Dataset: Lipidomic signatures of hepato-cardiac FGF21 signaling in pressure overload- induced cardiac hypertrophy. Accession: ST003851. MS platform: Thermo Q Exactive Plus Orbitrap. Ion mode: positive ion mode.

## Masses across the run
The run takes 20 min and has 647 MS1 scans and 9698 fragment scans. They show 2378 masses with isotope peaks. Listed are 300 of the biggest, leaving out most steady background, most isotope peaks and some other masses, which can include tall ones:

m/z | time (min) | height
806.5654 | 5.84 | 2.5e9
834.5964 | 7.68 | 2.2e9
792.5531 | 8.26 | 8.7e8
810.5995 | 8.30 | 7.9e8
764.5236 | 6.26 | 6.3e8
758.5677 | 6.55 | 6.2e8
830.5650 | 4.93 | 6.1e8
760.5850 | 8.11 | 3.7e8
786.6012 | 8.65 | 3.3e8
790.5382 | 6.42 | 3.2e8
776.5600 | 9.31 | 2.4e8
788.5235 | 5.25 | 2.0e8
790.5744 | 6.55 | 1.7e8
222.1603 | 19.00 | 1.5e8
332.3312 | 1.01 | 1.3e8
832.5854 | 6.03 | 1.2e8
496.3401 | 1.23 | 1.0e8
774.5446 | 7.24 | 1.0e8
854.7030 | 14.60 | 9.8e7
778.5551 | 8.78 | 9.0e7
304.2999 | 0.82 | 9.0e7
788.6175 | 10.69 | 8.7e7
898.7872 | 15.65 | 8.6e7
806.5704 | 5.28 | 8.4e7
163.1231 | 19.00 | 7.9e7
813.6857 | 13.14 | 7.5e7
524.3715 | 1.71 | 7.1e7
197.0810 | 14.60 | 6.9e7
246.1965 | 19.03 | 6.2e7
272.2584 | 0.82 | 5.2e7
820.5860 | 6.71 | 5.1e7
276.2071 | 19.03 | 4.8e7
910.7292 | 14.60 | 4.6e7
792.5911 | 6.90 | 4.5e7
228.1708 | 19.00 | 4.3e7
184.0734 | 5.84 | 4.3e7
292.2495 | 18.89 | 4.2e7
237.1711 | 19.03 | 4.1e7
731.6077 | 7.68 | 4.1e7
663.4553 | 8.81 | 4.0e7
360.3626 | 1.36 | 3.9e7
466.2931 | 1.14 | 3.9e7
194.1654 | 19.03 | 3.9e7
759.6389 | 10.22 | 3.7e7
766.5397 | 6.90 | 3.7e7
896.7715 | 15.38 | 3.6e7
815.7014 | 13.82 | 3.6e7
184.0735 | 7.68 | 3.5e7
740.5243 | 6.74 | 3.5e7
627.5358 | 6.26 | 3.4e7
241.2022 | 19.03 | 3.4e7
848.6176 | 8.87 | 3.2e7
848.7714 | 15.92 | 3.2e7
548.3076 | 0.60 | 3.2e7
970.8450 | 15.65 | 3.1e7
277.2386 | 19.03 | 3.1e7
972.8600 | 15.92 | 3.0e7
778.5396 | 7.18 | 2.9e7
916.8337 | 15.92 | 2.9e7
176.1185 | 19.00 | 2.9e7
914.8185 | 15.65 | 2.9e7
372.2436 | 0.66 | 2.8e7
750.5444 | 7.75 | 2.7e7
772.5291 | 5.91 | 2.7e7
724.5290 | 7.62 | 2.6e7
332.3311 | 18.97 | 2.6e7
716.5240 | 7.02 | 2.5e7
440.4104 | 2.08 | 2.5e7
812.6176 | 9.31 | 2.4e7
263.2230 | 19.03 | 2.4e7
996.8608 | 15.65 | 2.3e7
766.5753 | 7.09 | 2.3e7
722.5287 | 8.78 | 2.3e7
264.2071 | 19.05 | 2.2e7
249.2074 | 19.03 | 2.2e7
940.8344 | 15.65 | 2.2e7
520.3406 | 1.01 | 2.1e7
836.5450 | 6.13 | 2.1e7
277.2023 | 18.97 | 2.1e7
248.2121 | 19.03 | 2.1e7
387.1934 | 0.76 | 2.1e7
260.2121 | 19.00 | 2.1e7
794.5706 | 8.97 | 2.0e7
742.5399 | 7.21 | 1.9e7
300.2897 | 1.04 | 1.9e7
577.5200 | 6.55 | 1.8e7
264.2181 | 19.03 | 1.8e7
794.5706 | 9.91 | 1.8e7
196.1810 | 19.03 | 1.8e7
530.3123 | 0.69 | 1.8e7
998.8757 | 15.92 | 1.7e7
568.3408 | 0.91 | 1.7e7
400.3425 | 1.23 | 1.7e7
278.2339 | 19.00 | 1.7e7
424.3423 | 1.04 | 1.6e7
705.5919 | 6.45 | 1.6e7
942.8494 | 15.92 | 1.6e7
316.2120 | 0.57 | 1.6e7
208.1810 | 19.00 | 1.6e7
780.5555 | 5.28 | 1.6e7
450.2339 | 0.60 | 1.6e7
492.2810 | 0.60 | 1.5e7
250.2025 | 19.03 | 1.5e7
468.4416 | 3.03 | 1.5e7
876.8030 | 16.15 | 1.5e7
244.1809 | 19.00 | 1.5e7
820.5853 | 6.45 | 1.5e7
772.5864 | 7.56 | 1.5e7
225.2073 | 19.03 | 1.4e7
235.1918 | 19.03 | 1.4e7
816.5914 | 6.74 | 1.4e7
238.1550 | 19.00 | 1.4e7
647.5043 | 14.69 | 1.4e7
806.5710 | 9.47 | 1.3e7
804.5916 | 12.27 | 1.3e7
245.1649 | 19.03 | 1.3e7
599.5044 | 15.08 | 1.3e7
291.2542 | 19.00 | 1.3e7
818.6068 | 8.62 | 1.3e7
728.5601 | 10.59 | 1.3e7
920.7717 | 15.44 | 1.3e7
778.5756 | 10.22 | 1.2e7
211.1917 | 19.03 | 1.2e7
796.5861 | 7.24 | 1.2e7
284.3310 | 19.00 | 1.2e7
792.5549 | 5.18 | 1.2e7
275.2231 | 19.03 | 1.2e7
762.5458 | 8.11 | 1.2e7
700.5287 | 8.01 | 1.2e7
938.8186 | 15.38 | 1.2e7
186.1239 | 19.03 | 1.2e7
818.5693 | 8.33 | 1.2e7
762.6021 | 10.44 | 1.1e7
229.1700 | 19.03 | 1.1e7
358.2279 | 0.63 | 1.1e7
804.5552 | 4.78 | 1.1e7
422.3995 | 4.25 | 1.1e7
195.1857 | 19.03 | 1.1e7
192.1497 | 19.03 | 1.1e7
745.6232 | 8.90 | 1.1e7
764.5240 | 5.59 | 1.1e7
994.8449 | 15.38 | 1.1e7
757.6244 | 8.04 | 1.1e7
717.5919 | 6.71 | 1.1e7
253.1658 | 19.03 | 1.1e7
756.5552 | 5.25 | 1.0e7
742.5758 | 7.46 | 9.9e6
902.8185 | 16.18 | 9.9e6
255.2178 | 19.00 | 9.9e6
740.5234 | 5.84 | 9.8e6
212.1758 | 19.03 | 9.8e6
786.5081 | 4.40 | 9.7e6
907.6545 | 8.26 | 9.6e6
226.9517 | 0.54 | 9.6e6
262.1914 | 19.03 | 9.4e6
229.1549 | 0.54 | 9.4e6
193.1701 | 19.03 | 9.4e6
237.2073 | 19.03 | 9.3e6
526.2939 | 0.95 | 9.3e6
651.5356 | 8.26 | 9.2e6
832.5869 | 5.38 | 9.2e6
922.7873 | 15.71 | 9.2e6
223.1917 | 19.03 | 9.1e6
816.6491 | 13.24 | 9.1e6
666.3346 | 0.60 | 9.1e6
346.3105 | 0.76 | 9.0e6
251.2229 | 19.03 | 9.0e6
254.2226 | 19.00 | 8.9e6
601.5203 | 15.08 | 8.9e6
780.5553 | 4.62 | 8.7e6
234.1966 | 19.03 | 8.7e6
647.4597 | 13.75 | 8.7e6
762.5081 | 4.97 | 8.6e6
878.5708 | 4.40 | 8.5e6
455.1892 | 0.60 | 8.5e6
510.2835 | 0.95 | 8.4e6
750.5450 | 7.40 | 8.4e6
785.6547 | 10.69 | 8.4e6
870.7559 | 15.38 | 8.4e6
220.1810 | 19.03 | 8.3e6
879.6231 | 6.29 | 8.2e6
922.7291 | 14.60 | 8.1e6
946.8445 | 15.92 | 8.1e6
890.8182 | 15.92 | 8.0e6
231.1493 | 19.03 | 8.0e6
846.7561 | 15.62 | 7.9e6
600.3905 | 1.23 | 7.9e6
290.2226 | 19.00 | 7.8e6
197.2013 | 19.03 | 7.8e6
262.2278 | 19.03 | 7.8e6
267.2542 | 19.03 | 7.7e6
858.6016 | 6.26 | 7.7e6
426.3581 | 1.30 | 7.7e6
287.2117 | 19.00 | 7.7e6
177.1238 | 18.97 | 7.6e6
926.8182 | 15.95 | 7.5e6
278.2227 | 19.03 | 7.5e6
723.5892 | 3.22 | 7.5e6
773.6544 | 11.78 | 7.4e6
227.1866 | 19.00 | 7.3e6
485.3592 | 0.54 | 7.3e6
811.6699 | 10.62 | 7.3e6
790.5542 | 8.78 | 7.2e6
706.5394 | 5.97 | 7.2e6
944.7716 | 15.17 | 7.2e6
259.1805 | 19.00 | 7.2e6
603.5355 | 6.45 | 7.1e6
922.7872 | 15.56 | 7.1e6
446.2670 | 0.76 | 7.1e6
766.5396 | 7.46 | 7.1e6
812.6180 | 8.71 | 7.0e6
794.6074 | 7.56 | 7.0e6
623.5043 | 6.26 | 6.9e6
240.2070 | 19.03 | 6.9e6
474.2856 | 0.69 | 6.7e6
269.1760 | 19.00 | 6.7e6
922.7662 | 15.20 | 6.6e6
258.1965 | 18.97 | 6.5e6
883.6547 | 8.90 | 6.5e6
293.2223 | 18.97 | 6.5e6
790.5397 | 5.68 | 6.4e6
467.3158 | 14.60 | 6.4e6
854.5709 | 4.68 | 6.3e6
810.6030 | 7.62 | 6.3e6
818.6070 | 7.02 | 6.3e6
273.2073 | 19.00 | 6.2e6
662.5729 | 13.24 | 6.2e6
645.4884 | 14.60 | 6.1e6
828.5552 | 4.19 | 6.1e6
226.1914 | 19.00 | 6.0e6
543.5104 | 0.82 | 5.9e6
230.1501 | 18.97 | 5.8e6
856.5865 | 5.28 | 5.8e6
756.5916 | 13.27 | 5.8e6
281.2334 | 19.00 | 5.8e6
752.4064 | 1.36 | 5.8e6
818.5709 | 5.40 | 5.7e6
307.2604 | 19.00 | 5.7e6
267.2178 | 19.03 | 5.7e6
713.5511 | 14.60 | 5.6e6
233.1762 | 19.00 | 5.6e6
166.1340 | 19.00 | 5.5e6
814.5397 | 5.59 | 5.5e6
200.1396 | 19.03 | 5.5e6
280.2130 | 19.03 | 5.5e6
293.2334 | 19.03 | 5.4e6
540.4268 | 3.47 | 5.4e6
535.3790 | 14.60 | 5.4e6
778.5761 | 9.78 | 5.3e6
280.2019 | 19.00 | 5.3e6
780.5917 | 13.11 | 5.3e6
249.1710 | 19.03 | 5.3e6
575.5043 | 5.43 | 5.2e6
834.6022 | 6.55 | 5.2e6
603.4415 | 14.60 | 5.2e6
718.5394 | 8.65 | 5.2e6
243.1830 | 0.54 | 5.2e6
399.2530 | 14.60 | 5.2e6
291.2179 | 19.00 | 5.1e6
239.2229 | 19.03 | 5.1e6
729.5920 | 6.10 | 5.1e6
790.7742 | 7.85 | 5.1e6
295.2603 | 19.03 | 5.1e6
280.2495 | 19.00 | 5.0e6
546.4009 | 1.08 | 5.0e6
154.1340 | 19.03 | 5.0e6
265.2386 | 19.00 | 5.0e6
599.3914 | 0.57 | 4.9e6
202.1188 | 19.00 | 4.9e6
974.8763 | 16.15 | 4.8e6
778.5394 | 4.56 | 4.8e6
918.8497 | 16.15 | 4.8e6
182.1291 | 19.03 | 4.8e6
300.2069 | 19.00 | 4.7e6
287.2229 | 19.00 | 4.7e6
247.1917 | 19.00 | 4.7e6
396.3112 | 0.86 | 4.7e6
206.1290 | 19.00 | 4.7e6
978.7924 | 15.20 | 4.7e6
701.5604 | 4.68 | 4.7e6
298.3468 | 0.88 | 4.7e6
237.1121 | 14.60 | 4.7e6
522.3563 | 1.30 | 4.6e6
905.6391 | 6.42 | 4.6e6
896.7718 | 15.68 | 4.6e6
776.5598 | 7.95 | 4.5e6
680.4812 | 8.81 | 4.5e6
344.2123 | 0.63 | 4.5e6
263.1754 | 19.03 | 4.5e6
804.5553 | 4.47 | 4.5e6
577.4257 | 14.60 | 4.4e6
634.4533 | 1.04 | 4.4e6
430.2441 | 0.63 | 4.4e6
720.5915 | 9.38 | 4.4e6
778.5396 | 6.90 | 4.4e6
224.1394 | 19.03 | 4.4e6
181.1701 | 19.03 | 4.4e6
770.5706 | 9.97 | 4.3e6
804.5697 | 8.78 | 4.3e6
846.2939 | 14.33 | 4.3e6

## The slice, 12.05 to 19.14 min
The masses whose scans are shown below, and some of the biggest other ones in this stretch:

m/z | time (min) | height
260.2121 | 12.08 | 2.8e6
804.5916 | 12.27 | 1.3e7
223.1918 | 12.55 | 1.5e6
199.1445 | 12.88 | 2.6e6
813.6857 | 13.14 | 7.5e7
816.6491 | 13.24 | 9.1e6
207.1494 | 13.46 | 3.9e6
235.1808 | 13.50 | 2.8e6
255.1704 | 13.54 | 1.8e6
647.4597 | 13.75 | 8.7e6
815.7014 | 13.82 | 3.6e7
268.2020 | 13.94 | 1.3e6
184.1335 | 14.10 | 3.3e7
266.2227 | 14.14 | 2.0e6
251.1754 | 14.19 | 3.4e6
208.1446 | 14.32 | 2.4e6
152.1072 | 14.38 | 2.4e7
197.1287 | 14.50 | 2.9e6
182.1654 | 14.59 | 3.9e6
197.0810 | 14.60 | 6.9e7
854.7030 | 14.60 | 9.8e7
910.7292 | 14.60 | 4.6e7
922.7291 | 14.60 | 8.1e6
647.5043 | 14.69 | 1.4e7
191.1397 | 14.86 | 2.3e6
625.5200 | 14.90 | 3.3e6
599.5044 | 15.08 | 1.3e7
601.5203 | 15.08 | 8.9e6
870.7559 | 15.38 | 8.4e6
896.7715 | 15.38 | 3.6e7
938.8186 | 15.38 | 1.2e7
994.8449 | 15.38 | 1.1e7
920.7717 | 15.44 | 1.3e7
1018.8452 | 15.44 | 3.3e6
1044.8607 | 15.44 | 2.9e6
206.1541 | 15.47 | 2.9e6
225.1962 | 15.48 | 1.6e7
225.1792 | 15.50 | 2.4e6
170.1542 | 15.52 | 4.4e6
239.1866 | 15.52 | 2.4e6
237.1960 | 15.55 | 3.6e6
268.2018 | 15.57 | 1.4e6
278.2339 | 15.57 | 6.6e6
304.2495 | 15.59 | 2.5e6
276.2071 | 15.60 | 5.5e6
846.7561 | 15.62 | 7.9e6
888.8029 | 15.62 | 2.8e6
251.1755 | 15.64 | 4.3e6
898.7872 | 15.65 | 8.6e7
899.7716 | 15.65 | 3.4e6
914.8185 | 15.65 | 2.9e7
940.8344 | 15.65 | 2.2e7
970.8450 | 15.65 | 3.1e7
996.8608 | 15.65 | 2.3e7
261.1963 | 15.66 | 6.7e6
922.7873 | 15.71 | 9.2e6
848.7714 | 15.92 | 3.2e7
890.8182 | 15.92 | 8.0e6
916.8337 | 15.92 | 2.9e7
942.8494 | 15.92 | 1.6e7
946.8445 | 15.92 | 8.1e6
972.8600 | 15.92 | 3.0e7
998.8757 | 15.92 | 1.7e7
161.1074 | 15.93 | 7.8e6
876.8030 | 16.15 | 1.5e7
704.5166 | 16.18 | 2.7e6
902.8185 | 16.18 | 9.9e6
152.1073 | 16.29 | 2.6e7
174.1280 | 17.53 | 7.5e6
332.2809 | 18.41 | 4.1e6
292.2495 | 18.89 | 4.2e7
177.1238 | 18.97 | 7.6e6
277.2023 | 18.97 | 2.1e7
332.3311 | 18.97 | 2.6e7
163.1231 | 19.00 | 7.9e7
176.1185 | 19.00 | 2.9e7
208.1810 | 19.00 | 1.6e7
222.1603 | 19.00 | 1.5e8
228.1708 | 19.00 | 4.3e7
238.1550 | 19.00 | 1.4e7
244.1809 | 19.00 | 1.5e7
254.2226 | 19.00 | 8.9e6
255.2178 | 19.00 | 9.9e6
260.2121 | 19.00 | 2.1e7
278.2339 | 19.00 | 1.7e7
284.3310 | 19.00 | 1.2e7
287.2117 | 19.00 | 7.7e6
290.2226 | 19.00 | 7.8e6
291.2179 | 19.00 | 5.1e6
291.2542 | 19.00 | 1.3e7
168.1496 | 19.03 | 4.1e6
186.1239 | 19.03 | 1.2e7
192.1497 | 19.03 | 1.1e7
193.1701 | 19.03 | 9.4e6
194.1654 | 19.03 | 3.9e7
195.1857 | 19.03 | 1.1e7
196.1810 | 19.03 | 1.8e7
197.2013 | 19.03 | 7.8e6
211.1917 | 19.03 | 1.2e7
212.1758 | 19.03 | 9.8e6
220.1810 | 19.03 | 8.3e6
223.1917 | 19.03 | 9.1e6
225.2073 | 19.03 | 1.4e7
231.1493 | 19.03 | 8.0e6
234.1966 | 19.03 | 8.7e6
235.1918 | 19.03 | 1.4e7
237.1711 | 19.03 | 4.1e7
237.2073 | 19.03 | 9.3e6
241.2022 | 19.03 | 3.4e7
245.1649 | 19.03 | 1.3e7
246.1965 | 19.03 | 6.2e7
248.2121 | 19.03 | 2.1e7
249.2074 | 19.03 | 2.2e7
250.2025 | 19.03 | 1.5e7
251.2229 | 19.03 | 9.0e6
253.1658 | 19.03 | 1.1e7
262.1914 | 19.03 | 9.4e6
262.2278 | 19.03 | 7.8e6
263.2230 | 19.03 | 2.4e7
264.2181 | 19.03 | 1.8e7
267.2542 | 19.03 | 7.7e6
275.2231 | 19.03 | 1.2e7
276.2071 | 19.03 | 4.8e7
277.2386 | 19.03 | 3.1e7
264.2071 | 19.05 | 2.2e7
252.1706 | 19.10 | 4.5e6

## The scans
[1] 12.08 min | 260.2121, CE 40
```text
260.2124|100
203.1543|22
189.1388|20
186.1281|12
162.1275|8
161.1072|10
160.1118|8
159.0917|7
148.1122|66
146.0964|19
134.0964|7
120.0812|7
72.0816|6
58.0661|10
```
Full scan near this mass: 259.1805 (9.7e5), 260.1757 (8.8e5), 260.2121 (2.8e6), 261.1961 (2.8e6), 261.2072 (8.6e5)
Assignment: Ion formula probably C16H26N3+. This ion alone may not settle the call. Confidence 0.90.
Peak assignments: 58.0661: C3H8N+; 72.0816: C4H10N+; 146.0964: C10H12N+; 148.1122: C10H14N+; 159.0917: C10H11N2+; 161.1072: C10H13N2+ (C6H13N lost); 186.1281: C13H16N+ (C3H10N2 lost); 189.1388: C12H17N2+ (C4H9N lost); 260.2124: C16H26N3+ precursor

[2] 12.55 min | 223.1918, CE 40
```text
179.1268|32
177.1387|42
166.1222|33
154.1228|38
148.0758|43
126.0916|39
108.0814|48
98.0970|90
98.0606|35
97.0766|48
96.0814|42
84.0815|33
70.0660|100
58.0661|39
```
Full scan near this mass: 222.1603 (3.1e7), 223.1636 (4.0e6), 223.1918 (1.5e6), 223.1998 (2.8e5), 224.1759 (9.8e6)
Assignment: Ion formula probably C12H23N4+. This ion alone may not settle the call. Confidence 0.90. The spectrum may be mixed.
Peak assignments: 58.0661: C3H8N+; 70.0660: C4H8N+; 84.0815: C5H10N+; 96.0814: C6H10N+; 97.0766: C5H9N2+; 98.0970: C6H12N+; 108.0814: C7H10N+; 166.1222: C8H14N4+•; 177.1387: C11H17N2+ (CH6N2 lost)

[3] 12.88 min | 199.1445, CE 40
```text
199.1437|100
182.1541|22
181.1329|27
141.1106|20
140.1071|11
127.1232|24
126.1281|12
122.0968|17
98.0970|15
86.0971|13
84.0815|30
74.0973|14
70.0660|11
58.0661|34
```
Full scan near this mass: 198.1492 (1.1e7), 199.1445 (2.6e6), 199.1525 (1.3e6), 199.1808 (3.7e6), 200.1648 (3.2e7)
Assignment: Small ions: 127.1232 C7H15N2+, 126.1281 C8H16N+, 98.0970 C6H12N+, 86.0971 C5H12N+, 84.0815 C5H10N+, 74.0973 C4H12N+, 70.0660 C4H8N+. Often a marker: 86.0971 (leucine or isoleucine immonium), 84.0815 (lysine or pipecolate immonium), 70.0660 (proline immonium); isomers are possible. The spectrum may be mixed.

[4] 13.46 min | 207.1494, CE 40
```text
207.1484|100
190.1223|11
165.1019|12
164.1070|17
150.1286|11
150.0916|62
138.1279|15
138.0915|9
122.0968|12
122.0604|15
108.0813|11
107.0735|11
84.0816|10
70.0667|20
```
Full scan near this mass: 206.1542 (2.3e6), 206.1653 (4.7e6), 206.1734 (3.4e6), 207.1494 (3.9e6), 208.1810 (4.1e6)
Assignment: Small ions: 150.1286 C10H16N+, 138.1279 C9H16N+, 122.0604 C7H8NO+, 108.0813 C7H10N+, 84.0816 C5H10N+. Often a marker: 84.0816 (lysine or pipecolate immonium); isomers are possible. The spectrum may be mixed.

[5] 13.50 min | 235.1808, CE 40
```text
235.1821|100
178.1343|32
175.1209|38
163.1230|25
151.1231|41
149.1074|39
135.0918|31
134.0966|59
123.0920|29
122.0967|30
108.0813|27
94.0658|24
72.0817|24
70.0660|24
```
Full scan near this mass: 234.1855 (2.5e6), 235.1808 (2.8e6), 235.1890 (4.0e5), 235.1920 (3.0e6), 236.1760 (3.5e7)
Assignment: Small ions: 123.0920 C7H11N2+, 108.0813 C7H10N+, 94.0658 C6H8N+, 72.0817 C4H10N+, 70.0660 C4H8N+. Often a marker: 70.0660 (proline immonium); isomers are possible. The spectrum may be mixed.

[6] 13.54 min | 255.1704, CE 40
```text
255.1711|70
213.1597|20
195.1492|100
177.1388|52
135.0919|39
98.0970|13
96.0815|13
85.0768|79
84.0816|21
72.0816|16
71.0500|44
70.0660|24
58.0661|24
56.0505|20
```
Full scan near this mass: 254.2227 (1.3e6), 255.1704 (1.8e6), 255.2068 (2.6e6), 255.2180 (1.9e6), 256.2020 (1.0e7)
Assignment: Precursor loses C2H4O2 to 195.1492. Small ions: 98.0970 C6H12N+, 96.0815 C6H10N+, 85.0768 C4H9N2+, 84.0816 C5H10N+, 72.0816 C4H10N+, 71.0500 C4H7O+, 70.0660 C4H8N+. Often a marker: 84.0816 (lysine or pipecolate immonium), 70.0660 (proline immonium); isomers are possible. The spectrum may be mixed.

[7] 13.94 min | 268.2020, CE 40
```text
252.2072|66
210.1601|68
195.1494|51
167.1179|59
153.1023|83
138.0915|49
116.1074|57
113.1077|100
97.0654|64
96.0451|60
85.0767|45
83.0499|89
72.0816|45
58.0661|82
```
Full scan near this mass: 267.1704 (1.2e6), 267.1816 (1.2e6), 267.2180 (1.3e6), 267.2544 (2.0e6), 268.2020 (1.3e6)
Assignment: Small ions: 116.1074 C6H14NO+, 113.1077 C6H13N2+, 97.0654 C6H9O+, 96.0451 C5H6NO+, 85.0767 C4H9N2+, 83.0499 C5H7O+, 72.0816 C4H10N+. The spectrum may be mixed.

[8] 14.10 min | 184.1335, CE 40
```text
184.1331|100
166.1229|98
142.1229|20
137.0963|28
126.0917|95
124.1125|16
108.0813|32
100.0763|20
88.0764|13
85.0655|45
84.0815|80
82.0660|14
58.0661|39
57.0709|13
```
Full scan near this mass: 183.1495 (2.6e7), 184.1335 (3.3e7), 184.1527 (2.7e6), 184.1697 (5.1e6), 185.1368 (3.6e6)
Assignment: Likely formula C10H17NO2 ([M+H]+, ion C10H18NO2+). Confidence 0.88.
Peak assignments: 57.0709: C4H9+; 58.0661: C3H8N+; 82.0660: C5H8N+; 84.0815: C5H10N+; 85.0655: C5H9O+ (C5H9NO lost); 88.0764: C4H10NO+ (C6H8O lost); 100.0763: C5H10NO+ (C5H8O lost); 108.0813: C7H10N+ (C3H8O2 lost); 124.1125: C8H14N+ (C2H4O2 lost); 126.0917: C7H12NO+ (C3H6O lost); 137.0963: C9H13O+ (CH5NO lost); 142.1229: C8H16NO+ (C2H2O lost); 166.1229: C10H16NO+ (H2O lost); 184.1331: C10H18NO2+ precursor

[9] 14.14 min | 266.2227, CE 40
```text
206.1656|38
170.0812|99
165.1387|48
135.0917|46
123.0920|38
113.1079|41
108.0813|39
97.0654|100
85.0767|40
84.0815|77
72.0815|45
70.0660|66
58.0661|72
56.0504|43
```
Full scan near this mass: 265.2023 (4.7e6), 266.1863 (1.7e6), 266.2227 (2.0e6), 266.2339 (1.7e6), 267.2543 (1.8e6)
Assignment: Small ions: 123.0920 C7H11N2+, 113.1079 C6H13N2+, 108.0813 C7H10N+, 97.0654 C6H9O+, 85.0767 C4H9N2+, 84.0815 C5H10N+, 72.0815 C4H10N+, 70.0660 C4H8N+. Often a marker: 84.0815 (lysine or pipecolate immonium), 70.0660 (proline immonium); isomers are possible. The spectrum may be mixed.

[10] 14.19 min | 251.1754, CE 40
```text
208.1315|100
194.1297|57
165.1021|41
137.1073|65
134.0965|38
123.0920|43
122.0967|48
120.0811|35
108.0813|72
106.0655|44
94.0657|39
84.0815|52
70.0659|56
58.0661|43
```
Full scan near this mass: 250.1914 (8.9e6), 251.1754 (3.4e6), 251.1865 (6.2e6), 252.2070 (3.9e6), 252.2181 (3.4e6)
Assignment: Ion formula probably C14H23N2O2+. The call may need more than this one scan. Confidence 0.53. The spectrum may be mixed.
Peak assignments: 58.0661: C3H8N+; 70.0659: C4H8N+; 84.0815: C5H10N+; 94.0657: C6H8N+; 106.0655: C7H8N+; 108.0813: C7H10N+; 123.0920: C7H11N2+; 137.1073: C8H13N2+

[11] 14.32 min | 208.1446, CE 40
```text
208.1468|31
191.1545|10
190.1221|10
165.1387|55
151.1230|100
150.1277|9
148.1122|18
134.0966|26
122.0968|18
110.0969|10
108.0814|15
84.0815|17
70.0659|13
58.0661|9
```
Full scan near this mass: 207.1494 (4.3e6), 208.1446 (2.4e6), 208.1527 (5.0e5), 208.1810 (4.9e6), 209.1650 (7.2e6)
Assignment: Ion formula probably C11H18N3O+. This ion alone may not settle the call. Confidence 0.90. The spectrum may be mixed.
Peak assignments: 58.0661: C3H8N+; 70.0659: C4H8N+; 84.0815: C5H10N+; 108.0814: C7H10N+; 110.0969: C7H12N+ (C4H6N2O lost); 148.1122: C10H14N+ (CH4N2O lost); 150.1277: C10H16N+ (CH2N2O lost); 151.1230: C9H15N2+ (C2H3NO lost); 165.1387: C10H17N2+ (HNCO lost); 208.1468: C11H18N3O+ precursor

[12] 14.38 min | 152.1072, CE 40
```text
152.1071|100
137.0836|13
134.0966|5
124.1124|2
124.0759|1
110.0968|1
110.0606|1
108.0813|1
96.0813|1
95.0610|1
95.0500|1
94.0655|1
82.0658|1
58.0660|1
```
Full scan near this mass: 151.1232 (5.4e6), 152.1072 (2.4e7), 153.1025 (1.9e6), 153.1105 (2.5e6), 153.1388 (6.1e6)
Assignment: Likely formula C9H13NO ([M+H]+, ion C9H14NO+). Confidence 0.86.
Peak assignments: 58.0660: C3H8N+ (C6H6O lost); 82.0658: C5H8N+ (C4H6O lost); 94.0655: C6H8N+ (C3H6O lost); 95.0500: C6H7O+ (C3H7N lost); 96.0813: C6H10N+ (C3H4O lost); 108.0813: C7H10N+ (C2H4O lost); 110.0606: C6H8NO+ (C3H6 lost); 110.0968: C7H12N+ (C2H2O lost); 124.0759: C7H10NO+ (C2H4 lost); 124.1124: C8H14N+ (CO lost); 137.0836: C8H11NO+•; 152.1071: C9H14NO+ precursor

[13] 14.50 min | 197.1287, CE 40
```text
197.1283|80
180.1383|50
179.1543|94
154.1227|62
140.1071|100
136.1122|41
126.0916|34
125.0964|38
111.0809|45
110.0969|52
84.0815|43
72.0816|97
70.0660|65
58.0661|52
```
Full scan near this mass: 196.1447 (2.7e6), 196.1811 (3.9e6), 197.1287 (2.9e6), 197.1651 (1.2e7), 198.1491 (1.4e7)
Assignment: Likely formula C10H16N2O2 ([M+H]+, ion C10H17N2O2+). Confidence 0.82. The spectrum may be mixed.
Peak assignments: 58.0661: C3H8N+; 70.0660: C4H8N+; 72.0816: C4H10N+; 84.0815: C5H10N+; 110.0969: C7H12N+ (C3H5NO2 lost); 111.0809: C7H11O+ (C3H6N2O lost); 125.0964: C8H13O+ (C2H4N2O lost); 126.0916: C7H12NO+ (C3H5NO lost); 136.1122: C9H14N+ (CH3NO2 lost); 140.1071: C8H14NO+ (C2H3NO lost); 154.1227: C9H16NO+ (HNCO lost); 197.1283: C10H17N2O2+ precursor

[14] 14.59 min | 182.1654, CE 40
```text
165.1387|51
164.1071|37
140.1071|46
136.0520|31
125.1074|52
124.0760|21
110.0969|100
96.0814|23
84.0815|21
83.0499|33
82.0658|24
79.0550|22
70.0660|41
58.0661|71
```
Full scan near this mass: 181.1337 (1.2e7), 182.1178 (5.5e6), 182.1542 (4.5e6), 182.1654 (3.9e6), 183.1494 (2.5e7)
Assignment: Ion formula C10H20N3+; adduct and structure open. Confidence 0.97.
Peak assignments: 58.0661: C3H8N+; 70.0660: C4H8N+; 79.0550: C6H7+; 82.0658: C5H8N+; 84.0815: C5H10N+ (C5H10N2 lost); 96.0814: C6H10N+ (C4H10N2 lost); 110.0969: C7H12N+ (C3H8N2 lost); 125.1074: C7H13N2+ (C3H7N lost); 165.1387: C10H17N2+ (NH3 lost)

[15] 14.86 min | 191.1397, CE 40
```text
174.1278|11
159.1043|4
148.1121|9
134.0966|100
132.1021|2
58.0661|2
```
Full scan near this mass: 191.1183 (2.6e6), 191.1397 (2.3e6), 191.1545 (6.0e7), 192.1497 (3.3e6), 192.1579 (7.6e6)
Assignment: Ion formula probably C8H19N2O3+. This ion alone may not settle the call. Some main peaks are unassigned, so the spectrum may be mixed. The spectrum may be mixed.

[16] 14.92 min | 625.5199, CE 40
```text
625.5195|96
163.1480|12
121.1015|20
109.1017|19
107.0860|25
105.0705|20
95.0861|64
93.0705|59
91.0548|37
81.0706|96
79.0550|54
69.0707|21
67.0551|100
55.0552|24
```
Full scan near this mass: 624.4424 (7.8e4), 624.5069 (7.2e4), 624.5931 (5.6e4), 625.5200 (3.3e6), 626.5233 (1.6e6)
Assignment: Ion formula C41H69O4+; adduct and structure open. Confidence 0.99. Likely class: Glycerolipids.
Peak assignments: 55.0552: C4H7+; 67.0551: C5H7+; 69.0707: C5H9+; 79.0550: C6H7+; 81.0706: C6H9+; 91.0548: C7H7+; 93.0705: C7H9+; 95.0861: C7H11+; 105.0705: C8H9+; 107.0860: C8H11+; 109.1017: C8H13+; 121.1015: C9H13+; 163.1480: C12H19+; 625.5195: C41H69O4+ precursor

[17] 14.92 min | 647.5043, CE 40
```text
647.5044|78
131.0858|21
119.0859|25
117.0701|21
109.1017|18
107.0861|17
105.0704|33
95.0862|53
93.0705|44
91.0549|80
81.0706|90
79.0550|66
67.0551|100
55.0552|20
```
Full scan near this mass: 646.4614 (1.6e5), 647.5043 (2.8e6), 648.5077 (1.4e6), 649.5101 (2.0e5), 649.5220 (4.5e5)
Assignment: Ion formula C41H68NaO4+; adduct and structure open. This ion alone may not settle the call. Confidence 0.95.
Peak assignments: 55.0552: C4H7+; 67.0551: C5H7+; 79.0550: C6H7+; 81.0706: C6H9+; 91.0549: C7H7+; 93.0705: C7H9+; 95.0862: C7H11+; 105.0704: C8H9+; 107.0861: C8H11+; 109.1017: C8H13+; 117.0701: C9H9+; 119.0859: C9H11+; 131.0858: C10H11+; 647.5044: C41H68NaO4+ precursor

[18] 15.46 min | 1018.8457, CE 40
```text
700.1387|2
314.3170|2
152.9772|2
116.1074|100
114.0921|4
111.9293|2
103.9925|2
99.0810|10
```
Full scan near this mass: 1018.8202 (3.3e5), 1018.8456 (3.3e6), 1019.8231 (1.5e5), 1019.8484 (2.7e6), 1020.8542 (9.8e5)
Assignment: Small ions: 116.1074 C6H14NO+, 99.0810 C6H11O+.

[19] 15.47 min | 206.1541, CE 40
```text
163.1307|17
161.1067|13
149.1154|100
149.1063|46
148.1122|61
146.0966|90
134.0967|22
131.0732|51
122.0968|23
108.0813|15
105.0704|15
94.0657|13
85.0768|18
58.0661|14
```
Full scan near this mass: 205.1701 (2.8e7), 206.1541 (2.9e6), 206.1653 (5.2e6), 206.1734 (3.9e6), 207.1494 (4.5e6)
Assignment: Likely formula C13H19NO ([M+H]+, ion C13H20NO+). Confidence 0.76. The spectrum may be mixed.
Ranked candidates for C13H19NO [M+H]+: CC(=O)CC(C)NCCc1ccccc1 0.41; something else 0.59
Peak assignments: 58.0661: C3H8N+; 94.0657: C6H8N+; 105.0704: C8H9+; 108.0813: C7H10N+ (C6H10O lost); 131.0732: C9H9N+•; 146.0966: C10H12N+ (C3H8O lost); 148.1122: C10H14N+ (C3H6O lost)

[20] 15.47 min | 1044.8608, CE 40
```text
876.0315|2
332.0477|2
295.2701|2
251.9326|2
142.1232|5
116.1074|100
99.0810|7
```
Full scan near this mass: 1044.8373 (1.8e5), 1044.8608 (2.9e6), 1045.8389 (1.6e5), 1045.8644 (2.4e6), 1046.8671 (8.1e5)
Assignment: Small ions: 142.1232 C8H16NO+, 116.1074 C6H14NO+, 99.0810 C6H11O+.

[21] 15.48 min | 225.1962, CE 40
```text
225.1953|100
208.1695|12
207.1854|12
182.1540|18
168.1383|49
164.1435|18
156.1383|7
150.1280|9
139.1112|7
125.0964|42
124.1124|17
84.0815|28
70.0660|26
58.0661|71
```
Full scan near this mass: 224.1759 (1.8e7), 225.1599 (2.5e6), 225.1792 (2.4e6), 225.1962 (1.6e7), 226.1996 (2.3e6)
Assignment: Precursor loses NH3 to 208.1695, H2O to 207.1854. Small ions: 150.1280 C10H16N+, 125.0964 C8H13O+, 124.1124 C8H14N+, 84.0815 C5H10N+, 70.0660 C4H8N+. Often a marker: 84.0815 (lysine or pipecolate immonium), 70.0660 (proline immonium); isomers are possible.

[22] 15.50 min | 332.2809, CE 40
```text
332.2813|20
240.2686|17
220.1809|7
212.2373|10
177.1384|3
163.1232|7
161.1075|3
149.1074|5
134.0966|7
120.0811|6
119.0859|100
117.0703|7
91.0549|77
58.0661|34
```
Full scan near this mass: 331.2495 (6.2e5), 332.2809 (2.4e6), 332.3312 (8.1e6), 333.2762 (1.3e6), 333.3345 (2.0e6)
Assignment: Small ions: 119.0859 C9H11+, 117.0703 C9H9+, 91.0549 C7H7+. Often a marker: 91.0549 (benzyl or tropylium); isomers are possible. The spectrum may be mixed.

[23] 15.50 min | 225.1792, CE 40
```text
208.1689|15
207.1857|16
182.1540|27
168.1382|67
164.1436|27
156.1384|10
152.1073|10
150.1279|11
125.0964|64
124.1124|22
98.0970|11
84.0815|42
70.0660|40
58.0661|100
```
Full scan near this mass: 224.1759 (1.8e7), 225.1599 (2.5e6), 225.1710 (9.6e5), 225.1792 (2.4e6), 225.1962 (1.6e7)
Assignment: Unknown. The spectrum may be mixed.

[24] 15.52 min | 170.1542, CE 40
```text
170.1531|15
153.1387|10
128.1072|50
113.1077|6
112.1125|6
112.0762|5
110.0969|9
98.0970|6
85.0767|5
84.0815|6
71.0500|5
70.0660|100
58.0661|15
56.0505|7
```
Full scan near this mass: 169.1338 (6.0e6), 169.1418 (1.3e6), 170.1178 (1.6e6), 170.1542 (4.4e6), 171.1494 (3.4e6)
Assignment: Likely formula C10H19NO ([M+H]+, ion C10H20NO+). Confidence 0.73.
Peak assignments: 56.0505: C3H6N+; 58.0661: C3H8N+; 70.0660: C4H8N+; 71.0500: C4H7O+ (C6H13N lost); 84.0815: C5H10N+ (C5H10O lost); 98.0970: C6H12N+ (C4H8O lost); 110.0969: C7H12N+ (C3H8O lost); 112.0762: C6H10NO+ (C4H10 lost); 112.1125: C7H14N+ (C3H6O lost); 128.1072: C7H14NO+ (C3H6 lost); 170.1531: C10H20NO+ precursor

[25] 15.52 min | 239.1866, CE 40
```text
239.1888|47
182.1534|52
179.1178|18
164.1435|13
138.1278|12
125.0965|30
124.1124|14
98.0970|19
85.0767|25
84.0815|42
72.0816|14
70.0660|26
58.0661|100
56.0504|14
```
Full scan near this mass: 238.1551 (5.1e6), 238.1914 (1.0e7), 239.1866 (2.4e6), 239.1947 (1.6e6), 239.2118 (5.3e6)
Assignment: Small ions: 124.1124 C8H14N+, 98.0970 C6H12N+, 85.0767 C4H9N2+, 84.0815 C5H10N+, 72.0816 C4H10N+, 70.0660 C4H8N+. Often a marker: 84.0815 (lysine or pipecolate immonium), 70.0660 (proline immonium); isomers are possible. The spectrum may be mixed.

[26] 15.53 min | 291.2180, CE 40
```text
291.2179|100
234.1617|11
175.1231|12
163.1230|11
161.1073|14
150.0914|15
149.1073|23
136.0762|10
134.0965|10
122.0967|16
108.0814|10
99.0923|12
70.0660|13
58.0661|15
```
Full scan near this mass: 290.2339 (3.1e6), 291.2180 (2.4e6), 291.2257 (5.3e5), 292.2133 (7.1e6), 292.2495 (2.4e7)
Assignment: Small ions: 136.0762 C8H10NO+, 108.0814 C7H10N+, 99.0923 C5H11N2+, 70.0660 C4H8N+. Often a marker: 136.0762 (tyrosine immonium), 70.0660 (proline immonium); isomers are possible. The spectrum may be mixed.

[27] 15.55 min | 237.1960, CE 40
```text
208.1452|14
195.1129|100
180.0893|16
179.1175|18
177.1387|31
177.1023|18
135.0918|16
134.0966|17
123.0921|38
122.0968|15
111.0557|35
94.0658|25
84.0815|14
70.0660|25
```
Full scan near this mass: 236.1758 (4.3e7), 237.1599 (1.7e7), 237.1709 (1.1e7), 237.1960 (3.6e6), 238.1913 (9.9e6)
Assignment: Ion formula probably C14H25N2O+. This ion alone may not settle the call. Confidence 0.75. The spectrum may be mixed.
Peak assignments: 70.0660: C4H8N+; 84.0815: C5H10N+; 94.0658: C6H8N+; 111.0557: C5H7N2O+; 123.0921: C7H11N2+; 177.1387: C11H17N2+ (C3H8O lost)

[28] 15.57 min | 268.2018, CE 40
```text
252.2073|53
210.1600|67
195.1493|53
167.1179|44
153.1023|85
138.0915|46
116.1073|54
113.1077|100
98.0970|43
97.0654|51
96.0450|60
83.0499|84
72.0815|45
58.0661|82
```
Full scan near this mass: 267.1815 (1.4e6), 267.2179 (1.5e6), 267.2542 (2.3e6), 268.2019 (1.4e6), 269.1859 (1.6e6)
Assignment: Small ions: 116.1073 C6H14NO+, 113.1077 C6H13N2+, 98.0970 C6H12N+, 97.0654 C6H9O+, 96.0450 C5H6NO+, 83.0499 C5H7O+, 72.0815 C4H10N+. The spectrum may be mixed.

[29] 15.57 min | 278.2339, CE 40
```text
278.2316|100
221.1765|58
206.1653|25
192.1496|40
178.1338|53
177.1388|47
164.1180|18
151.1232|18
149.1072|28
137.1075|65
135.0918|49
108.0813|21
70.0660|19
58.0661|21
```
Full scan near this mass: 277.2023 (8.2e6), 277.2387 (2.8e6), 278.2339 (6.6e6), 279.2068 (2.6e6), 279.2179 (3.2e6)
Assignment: Small ions: 70.0660 C4H8N+. Often a marker: 70.0660 (proline immonium); isomers are possible.

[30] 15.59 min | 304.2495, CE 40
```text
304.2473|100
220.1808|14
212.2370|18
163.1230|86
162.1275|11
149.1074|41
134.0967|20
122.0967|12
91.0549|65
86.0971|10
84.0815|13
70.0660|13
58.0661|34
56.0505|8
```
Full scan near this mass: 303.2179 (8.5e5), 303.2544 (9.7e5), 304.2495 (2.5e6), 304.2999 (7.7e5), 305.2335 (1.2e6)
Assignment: Small ions: 91.0549 C7H7+, 86.0971 C5H12N+, 84.0815 C5H10N+, 70.0660 C4H8N+. Often a marker: 91.0549 (benzyl or tropylium), 84.0815 (lysine or pipecolate immonium), 70.0660 (proline immonium); isomers are possible. The spectrum may be mixed.

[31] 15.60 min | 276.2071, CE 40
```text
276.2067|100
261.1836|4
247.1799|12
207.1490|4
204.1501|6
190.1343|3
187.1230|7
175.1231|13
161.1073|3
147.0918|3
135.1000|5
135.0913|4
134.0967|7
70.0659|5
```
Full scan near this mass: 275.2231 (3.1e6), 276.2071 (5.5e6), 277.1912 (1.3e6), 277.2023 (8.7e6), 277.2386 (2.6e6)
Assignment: Small ions: 70.0659 C4H8N+. Often a marker: 70.0659 (proline immonium); isomers are possible.

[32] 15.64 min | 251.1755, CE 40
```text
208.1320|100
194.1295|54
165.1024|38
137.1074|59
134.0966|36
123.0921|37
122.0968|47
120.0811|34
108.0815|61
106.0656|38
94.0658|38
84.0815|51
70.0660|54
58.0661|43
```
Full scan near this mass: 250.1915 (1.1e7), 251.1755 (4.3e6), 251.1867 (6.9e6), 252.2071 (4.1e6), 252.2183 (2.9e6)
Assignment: Ion formula probably C14H23N2O2+. The call may need more than this one scan. Confidence 0.63. The spectrum may be mixed.
Peak assignments: 58.0661: C3H8N+; 70.0660: C4H8N+; 84.0815: C5H10N+; 94.0658: C6H8N+; 106.0656: C7H8N+; 108.0815: C7H10N+; 123.0921: C7H11N2+; 137.1074: C8H13N2+; 165.1024: C9H13N2O+ (C5H10O lost)

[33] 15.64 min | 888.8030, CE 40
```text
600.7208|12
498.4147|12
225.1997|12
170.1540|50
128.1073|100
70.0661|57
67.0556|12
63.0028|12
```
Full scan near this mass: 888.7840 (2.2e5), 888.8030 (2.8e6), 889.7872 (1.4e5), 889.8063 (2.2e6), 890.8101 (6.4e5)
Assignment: Ion formula probably C56H106NO6+. Confidence 0.83. Likely class: Glycerolipids.
Peak assignments: 170.1540: C10H20NO+

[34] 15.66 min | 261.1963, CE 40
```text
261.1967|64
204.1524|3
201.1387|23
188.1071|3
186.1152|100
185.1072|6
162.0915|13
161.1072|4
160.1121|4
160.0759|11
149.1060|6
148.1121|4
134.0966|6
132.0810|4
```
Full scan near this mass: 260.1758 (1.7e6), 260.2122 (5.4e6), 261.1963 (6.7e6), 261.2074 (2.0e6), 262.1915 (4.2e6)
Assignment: Ion formula C16H25N2O+; adduct and structure open. This ion alone may not settle the call.

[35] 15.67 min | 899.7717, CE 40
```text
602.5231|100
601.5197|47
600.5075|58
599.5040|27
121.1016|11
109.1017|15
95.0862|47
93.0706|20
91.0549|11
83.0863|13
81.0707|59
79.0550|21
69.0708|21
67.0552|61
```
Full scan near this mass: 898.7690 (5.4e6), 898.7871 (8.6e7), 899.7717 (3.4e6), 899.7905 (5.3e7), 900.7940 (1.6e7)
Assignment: Small ions: 121.1016 C9H13+, 109.1017 C8H13+, 95.0862 C7H11+, 93.0706 C7H9+, 91.0549 C7H7+, 83.0863 C6H11+, 81.0707 C6H9+, 79.0550 C6H7+, 69.0708 C5H9+, 67.0552 C5H7+. The spectrum may be mixed.

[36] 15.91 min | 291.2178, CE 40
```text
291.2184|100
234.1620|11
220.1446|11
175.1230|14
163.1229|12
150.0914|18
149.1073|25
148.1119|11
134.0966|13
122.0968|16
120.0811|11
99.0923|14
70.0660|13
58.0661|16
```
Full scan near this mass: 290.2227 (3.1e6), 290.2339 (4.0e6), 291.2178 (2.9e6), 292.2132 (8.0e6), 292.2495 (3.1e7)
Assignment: Small ions: 99.0923 C5H11N2+, 70.0660 C4H8N+. Often a marker: 70.0660 (proline immonium); isomers are possible. The spectrum may be mixed.

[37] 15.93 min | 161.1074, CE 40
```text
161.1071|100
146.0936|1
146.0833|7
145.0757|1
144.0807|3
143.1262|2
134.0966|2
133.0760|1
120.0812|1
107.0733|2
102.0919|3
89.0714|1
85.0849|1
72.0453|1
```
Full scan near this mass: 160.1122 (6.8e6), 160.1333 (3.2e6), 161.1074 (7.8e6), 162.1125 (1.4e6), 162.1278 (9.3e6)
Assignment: Ion formula probably C10H13N2+. The call may need more than this one scan.

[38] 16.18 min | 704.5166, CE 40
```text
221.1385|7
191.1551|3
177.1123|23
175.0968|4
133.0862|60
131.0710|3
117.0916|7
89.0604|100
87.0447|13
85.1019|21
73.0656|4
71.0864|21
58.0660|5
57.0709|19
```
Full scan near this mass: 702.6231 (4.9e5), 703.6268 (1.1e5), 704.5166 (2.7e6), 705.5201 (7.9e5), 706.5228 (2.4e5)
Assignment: [M+NH4]+ of C34H70O13; a weak lead is CCCCCCCCCCOCCOCCOCCOCCOCCOCCOCCOCCOCCOCCOCCOCCO or something close to it. Confidence 0.53. Likely class: Organooxygen compounds.
Ranked candidates for C34H70O13 [M+NH4]+: CCCCCCCCCCOCCOCCOCCOCCOCCOCCOCCOCCOCCOCCOCCOCCO 0.34; something else 0.66
Peak assignments: 57.0709: C4H9+; 71.0864: C5H11+; 73.0656: C4H9O+; 85.1019: C6H13+; 87.0447: C4H7O2+; 89.0604: C4H9O2+; 117.0916: C6H13O2+; 133.0862: C6H13O3+; 177.1123: C8H17O4+

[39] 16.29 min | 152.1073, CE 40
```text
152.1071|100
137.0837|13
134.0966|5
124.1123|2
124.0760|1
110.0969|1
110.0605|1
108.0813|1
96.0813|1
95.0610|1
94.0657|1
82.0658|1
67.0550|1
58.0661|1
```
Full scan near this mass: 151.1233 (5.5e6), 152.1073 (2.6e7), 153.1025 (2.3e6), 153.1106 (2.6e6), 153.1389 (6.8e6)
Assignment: Likely formula C9H13NO ([M+H]+, ion C9H14NO+). Confidence 0.86.
Peak assignments: 58.0661: C3H8N+ (C6H6O lost); 67.0550: C5H7+ (C4H7NO lost); 82.0658: C5H8N+ (C4H6O lost); 94.0657: C6H8N+ (C3H6O lost); 96.0813: C6H10N+ (C3H4O lost); 108.0813: C7H10N+ (C2H4O lost); 110.0605: C6H8NO+ (C3H6 lost); 110.0969: C7H12N+ (C2H2O lost); 124.0760: C7H10NO+ (C2H4 lost); 124.1123: C8H14N+ (CO lost); 137.0837: C8H11NO+•; 152.1071: C9H14NO+ precursor

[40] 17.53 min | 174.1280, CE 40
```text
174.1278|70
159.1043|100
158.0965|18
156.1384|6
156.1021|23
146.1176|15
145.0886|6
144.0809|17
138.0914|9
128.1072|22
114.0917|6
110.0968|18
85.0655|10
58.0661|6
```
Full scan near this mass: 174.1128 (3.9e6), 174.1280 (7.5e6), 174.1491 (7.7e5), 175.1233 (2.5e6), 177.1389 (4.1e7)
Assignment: Ion formula C12H16N+; adduct and structure open. This ion alone may not settle the call. Confidence 0.96.
Peak assignments: 58.0661: C3H8N+; 110.0968: C7H12N+ (C5H4 lost); 144.0809: C10H10N+ (C2H6 lost); 158.0965: C11H12N+ (CH4 lost); 159.1043: C11H13N+•; 174.1278: C12H16N+ precursor

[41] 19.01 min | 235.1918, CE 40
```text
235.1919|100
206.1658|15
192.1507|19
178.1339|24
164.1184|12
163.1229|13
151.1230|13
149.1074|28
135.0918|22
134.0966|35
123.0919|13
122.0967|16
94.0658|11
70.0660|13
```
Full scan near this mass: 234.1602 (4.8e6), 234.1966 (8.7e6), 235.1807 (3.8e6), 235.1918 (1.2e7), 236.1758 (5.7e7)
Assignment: Ion formula C13H23N4+; adduct and structure open. This ion alone may not settle the call. Confidence 0.97.
Peak assignments: 70.0660: C4H8N+; 94.0658: C6H8N+; 123.0919: C7H11N2+; 149.1074: C9H13N2+ (C4H10N2 lost); 151.1230: C9H15N2+ (C4H8N2 lost); 163.1229: C10H15N2+ (C3H8N2 lost); 164.1184: C9H14N3+ (C4H9N lost); 192.1507: C11H18N3+ (C2H5N lost); 206.1658: C12H20N3+ (CH3N lost); 235.1919: C13H23N4+ precursor

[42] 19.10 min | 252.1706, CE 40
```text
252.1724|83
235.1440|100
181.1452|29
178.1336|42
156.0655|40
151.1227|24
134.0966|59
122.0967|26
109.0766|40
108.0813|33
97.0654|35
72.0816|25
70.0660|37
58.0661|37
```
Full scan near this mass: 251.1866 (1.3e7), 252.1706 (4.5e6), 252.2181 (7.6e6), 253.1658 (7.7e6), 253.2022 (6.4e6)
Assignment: Likely formula C11H18N2O2 ([M+CH3CN+H]+, ion C13H22N3O2+). This ion alone may not settle the call. Confidence 0.73. The spectrum may be mixed.
Peak assignments: 58.0661: C3H8N+; 70.0660: C4H8N+; 72.0816: C4H10N+; 97.0654: C6H9O+; 108.0813: C7H10N+; 109.0766: C6H9N2+; 252.1724: C13H22N3O2+ precursor

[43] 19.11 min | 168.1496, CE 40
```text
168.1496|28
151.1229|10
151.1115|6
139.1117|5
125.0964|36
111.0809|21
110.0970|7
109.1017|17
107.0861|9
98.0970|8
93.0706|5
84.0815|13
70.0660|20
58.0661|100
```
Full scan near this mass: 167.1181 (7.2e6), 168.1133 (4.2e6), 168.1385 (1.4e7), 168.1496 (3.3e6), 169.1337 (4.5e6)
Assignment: Ion formula C9H18N3+; adduct and structure open. Confidence 0.93.
Peak assignments: 58.0661: C3H8N+; 70.0660: C4H8N+ (C5H10N2 lost); 84.0815: C5H10N+ (C4H8N2 lost); 93.0706: C7H9+ (C2H9N3 lost); 98.0970: C6H12N+ (C3H6N2 lost); 107.0861: C8H11+ (CH7N3 lost); 109.1017: C8H13+ (CH5N3 lost); 110.0970: C7H12N+ (C2H6N2 lost); 151.1229: C9H15N2+ (NH3 lost); 168.1496: C9H18N3+ precursor

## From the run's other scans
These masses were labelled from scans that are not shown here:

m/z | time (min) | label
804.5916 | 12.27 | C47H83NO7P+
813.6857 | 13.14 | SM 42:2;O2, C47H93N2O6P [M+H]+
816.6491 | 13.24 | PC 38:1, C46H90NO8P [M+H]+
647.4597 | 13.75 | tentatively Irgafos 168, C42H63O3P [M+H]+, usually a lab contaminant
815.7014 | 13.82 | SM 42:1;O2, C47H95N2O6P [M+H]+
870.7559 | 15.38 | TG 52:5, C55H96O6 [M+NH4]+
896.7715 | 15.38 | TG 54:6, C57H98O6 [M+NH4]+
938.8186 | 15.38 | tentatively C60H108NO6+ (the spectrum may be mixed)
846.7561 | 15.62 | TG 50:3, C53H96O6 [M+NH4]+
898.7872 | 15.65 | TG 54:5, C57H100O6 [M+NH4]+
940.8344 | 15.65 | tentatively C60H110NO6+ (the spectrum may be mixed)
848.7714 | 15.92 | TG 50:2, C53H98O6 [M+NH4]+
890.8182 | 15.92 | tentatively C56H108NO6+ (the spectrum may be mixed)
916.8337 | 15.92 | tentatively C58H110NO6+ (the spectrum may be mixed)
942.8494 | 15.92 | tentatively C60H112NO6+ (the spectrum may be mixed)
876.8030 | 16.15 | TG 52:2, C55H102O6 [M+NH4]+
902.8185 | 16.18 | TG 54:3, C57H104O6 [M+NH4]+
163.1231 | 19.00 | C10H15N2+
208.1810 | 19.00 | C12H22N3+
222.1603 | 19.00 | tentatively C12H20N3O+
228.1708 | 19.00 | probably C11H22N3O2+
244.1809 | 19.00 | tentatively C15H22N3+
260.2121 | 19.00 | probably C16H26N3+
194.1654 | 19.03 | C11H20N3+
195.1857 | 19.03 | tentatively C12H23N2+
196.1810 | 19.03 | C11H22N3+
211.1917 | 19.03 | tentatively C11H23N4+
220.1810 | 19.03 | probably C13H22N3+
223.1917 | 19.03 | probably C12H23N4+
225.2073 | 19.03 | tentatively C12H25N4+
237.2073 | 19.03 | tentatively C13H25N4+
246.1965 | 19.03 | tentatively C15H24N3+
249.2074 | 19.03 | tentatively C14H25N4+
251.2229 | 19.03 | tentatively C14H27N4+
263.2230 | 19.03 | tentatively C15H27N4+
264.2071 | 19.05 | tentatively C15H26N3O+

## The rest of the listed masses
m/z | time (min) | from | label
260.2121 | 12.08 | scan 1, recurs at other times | tentatively C16H26N3+ (perhaps background, or a peak's tail)
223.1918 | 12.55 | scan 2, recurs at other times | tentatively C12H23N4+ (the spectrum may be mixed) (perhaps background, or a peak's tail)
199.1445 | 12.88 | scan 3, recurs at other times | unassigned (perhaps background, or a peak's tail)
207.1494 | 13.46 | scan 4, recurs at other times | unassigned (perhaps background, or a peak's tail)
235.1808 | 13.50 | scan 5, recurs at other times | unassigned (perhaps background, or a peak's tail)
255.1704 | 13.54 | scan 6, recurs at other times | unassigned (perhaps background, or a peak's tail)
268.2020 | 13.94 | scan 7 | unassigned
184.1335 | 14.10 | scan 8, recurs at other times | probably C10H17NO2 [M+H]+ (perhaps background, or a peak's tail)
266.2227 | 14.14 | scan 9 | unassigned
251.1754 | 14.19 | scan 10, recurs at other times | tentatively C14H23N2O2+ (the spectrum may be mixed) (perhaps background, or a peak's tail)
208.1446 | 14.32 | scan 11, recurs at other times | tentatively C11H18N3O+ (the spectrum may be mixed) (perhaps background, or a peak's tail)
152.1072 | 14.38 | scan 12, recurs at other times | probably C9H13NO [M+H]+ (perhaps background, or a peak's tail)
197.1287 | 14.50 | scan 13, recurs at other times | probably C10H16N2O2 [M+H]+ (the spectrum may be mixed) (perhaps background, or a peak's tail)
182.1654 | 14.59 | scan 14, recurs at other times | C10H20N3+ (perhaps background, or a peak's tail)
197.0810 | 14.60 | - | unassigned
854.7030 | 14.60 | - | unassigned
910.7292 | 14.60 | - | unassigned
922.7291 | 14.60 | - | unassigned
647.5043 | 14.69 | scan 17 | probably C41H68NaO4+
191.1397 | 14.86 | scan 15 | tentatively C8H19N2O3+ (the spectrum may be mixed)
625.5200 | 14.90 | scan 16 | C41H69O4+
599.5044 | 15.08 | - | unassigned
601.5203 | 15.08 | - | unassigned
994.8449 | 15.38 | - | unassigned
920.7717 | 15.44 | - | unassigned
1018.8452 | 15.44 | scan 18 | unassigned
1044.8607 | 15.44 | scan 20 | unassigned
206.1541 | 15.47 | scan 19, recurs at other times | probably C13H19NO [M+H]+ (the spectrum may be mixed) (perhaps background, or a peak's tail)
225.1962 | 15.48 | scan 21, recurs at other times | unassigned (perhaps background, or a peak's tail)
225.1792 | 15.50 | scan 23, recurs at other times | unassigned (perhaps background, or a peak's tail)
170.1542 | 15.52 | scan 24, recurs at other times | probably C10H19NO [M+H]+ (perhaps background, or a peak's tail)
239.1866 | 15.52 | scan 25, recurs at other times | unassigned (perhaps background, or a peak's tail)
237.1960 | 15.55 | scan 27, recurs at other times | tentatively C14H25N2O+ (the spectrum may be mixed) (perhaps background, or a peak's tail)
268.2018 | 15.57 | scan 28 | unassigned
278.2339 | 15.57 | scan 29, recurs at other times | unassigned (perhaps background, or a peak's tail)
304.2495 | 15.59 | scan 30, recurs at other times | unassigned (perhaps background, or a peak's tail)
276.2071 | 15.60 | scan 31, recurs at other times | unassigned (perhaps background, or a peak's tail)
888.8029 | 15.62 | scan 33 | tentatively C56H106NO6+
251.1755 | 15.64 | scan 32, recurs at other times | tentatively C14H23N2O2+ (the spectrum may be mixed) (perhaps background, or a peak's tail)
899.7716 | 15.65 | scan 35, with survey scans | probably an isotope peak of 898.7690
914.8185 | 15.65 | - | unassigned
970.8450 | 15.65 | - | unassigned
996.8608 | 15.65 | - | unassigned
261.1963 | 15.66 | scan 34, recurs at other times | probably C16H25N2O+ (perhaps background, or a peak's tail)
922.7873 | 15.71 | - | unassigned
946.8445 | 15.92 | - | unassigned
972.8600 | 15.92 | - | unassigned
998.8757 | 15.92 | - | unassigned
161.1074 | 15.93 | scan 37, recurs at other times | tentatively C10H13N2+ (perhaps background, or a peak's tail)
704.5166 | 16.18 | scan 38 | tentatively CCCCCCCCCCOCCOCCOCCOCCOCCOCCOCCOCCOCCOCCOCCOCCO or an isomer, C34H70O13 [M+NH4]+, usually a lab contaminant
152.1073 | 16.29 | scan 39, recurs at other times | probably C9H13NO [M+H]+ (perhaps background, or a peak's tail)
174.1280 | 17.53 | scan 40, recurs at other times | probably C12H16N+ (perhaps background, or a peak's tail)
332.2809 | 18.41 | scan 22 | unassigned
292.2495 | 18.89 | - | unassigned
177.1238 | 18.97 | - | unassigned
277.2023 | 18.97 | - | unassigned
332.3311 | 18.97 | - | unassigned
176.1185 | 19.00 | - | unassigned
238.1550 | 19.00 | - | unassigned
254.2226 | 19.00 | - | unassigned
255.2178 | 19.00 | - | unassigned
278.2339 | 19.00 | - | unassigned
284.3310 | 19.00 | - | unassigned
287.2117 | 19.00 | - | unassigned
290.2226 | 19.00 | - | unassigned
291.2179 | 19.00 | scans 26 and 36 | unassigned
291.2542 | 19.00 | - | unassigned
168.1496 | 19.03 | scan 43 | C9H18N3+
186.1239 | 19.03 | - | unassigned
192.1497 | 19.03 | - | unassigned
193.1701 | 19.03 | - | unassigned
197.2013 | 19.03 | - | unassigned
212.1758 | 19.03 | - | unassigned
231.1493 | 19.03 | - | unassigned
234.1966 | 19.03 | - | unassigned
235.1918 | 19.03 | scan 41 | probably C13H23N4+
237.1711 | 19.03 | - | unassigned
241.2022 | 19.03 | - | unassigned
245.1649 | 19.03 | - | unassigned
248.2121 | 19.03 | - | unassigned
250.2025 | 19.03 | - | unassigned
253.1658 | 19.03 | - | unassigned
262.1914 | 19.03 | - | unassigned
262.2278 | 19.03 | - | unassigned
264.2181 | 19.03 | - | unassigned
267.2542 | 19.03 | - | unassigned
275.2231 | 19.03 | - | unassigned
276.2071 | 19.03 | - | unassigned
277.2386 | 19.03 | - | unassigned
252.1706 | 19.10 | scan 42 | probably C11H18N2O2 [M+CH3CN+H]+ (the spectrum may be mixed)